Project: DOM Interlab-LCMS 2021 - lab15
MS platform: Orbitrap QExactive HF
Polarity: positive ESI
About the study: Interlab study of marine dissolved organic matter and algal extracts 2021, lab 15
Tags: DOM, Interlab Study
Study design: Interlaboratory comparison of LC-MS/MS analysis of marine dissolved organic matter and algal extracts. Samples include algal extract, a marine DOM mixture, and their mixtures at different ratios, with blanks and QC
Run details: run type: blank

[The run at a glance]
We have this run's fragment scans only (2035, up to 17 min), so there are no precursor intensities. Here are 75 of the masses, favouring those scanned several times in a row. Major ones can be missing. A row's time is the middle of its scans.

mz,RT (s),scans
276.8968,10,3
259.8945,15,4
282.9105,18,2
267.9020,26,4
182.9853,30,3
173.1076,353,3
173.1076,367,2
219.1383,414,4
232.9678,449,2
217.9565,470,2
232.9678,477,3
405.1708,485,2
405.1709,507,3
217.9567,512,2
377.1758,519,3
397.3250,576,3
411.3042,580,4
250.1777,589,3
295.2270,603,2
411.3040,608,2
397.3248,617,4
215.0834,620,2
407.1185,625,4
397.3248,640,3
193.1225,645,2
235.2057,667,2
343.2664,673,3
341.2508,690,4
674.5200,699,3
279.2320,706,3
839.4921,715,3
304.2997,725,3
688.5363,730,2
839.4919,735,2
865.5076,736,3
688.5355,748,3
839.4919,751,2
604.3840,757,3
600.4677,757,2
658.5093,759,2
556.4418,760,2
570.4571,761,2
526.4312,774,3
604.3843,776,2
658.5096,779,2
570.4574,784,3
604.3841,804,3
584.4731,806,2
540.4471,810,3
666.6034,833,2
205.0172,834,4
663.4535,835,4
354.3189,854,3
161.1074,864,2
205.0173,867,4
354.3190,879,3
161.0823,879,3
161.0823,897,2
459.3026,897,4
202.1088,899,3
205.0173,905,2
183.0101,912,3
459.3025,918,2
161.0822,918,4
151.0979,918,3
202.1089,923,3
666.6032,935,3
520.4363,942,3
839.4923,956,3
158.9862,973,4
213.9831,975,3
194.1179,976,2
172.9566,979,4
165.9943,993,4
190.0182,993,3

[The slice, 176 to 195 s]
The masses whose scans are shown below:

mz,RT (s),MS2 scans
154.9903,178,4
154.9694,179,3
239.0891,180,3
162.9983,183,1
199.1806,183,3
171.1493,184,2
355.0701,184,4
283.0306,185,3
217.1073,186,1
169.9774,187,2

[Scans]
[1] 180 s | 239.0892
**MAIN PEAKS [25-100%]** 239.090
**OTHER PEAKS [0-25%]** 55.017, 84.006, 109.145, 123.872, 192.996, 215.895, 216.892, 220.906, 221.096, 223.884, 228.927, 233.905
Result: Reads as inorganic or metal-containing ion. A better scan would help confirm this.

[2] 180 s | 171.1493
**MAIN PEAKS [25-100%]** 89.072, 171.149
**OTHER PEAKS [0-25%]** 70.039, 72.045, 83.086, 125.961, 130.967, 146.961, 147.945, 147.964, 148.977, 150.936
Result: [M+H]+ of C9H18N2O; best candidate, uncertain: 3-Cyclohexyl-1,1-dimethylurea, CN(C)C(=O)NC1CCCCC1.
Chance of each structure for C9H18N2O [M+H]+: 3-Cyclohexyl-1,1-dimethylurea, CN(C)C(=O)NC1CCCCC1 0.56 | not listed 0.44
Assigned peaks: 171.149 = C9H19N2O+ precursor | 89.072 = C3H9N2O+ | 83.086 = C6H11+ | 72.045 = C3H6NO+

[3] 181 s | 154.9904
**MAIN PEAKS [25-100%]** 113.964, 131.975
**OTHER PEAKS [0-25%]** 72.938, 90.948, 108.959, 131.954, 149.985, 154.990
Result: Reads as inorganic or metal-containing ion.

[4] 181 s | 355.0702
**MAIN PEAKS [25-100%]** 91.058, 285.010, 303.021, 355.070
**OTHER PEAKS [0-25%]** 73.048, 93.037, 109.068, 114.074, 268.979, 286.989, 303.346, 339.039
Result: Reads as siloxane background ion.

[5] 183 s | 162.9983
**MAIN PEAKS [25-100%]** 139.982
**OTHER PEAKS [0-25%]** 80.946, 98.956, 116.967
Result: Reads as inorganic or metal-containing ion.

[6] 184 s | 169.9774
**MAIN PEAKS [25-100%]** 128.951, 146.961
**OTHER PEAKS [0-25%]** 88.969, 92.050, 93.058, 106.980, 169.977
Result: Reads as inorganic or metal-containing ion.

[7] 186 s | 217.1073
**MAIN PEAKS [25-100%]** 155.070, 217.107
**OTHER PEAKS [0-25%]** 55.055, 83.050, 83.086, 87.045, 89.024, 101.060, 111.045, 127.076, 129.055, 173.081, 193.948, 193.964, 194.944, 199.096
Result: Ion C10H17O5+, likely [M+H]+ of C10H16O5; structure open.
Assigned peaks: 217.107 = C10H17O5+ precursor | 173.081 = C8H13O4+ | 155.070 = C8H11O3+ | 129.055 = C6H9O3+ | 111.045 = C6H7O2+ | 101.060 = C5H9O2+ | 83.086 = C6H11+ | 83.050 = C5H7O+

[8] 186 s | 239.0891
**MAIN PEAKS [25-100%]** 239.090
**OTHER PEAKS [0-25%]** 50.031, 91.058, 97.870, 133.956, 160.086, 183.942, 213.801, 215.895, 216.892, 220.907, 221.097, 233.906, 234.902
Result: Ion formula probably C10H16NaO5+. Another ion of the same compound would help confirm this.

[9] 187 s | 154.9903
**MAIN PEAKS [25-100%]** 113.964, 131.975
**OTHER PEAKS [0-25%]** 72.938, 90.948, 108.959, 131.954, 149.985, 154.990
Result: Reads as inorganic or metal-containing ion.

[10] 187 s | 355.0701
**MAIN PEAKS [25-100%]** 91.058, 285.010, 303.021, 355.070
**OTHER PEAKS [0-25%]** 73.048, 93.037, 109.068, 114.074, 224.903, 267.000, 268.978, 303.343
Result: Reads as siloxane background ion.

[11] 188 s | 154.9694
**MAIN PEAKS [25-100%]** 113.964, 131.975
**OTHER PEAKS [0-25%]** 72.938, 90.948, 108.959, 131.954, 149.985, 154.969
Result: Reads as inorganic or metal-containing ion.

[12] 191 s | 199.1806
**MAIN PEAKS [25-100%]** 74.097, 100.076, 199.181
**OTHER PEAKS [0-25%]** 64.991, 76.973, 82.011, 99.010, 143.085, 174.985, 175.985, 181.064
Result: Ion C11H23N2O+, likely [M+H]+ of C11H22N2O; structure open. A better scan would help confirm this.
Chance of each structure for C11H22N2O [M+H]+: 3-cyclohexyl-1,1-diethylurea, CCN(CC)C(=O)NC1CCCCC1 0.18 | not listed 0.82
Assigned peaks: 199.181 = C11H23N2O+ precursor | 100.076 = C5H10NO+ | 74.097 = C4H12N+

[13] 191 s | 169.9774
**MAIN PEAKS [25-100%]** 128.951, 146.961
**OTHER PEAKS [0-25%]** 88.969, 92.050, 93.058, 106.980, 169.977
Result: Reads as inorganic or metal-containing ion.

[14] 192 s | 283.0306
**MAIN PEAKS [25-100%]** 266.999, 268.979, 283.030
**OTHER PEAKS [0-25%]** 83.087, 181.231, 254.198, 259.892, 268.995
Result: Reads as inorganic or metal-containing ion. A better scan would help confirm this.

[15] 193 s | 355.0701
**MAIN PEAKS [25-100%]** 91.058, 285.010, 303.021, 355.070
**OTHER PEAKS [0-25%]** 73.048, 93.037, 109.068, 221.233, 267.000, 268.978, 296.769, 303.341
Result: Reads as siloxane background ion.

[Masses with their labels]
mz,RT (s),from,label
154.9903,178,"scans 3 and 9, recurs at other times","probably an inorganic or metal-containing ion (perhaps background, or a peak's tail)"
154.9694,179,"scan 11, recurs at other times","probably an inorganic or metal-containing ion (perhaps background, or a peak's tail)"
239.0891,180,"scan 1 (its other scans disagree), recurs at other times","probably an inorganic or metal-containing ion (perhaps background, or a peak's tail)"
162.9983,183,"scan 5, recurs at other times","probably an inorganic or metal-containing ion (perhaps background, or a peak's tail)"
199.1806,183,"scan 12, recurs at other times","probably C11H22N2O [M+H]+ (perhaps background, or a peak's tail)"
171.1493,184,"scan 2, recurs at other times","tentatively 3-Cyclohexyl-1,1-dimethylurea, C9H18N2O [M+H]+ (perhaps background, or a peak's tail)"
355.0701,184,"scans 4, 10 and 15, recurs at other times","probably a siloxane background ion (perhaps background, or a peak's tail)"
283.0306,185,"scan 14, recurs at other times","probably an inorganic or metal-containing ion (perhaps background, or a peak's tail)"
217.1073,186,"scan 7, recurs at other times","probably C10H16O5 [M+H]+ (perhaps background, or a peak's tail)"
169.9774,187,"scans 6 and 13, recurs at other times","probably an inorganic or metal-containing ion (perhaps background, or a peak's tail)"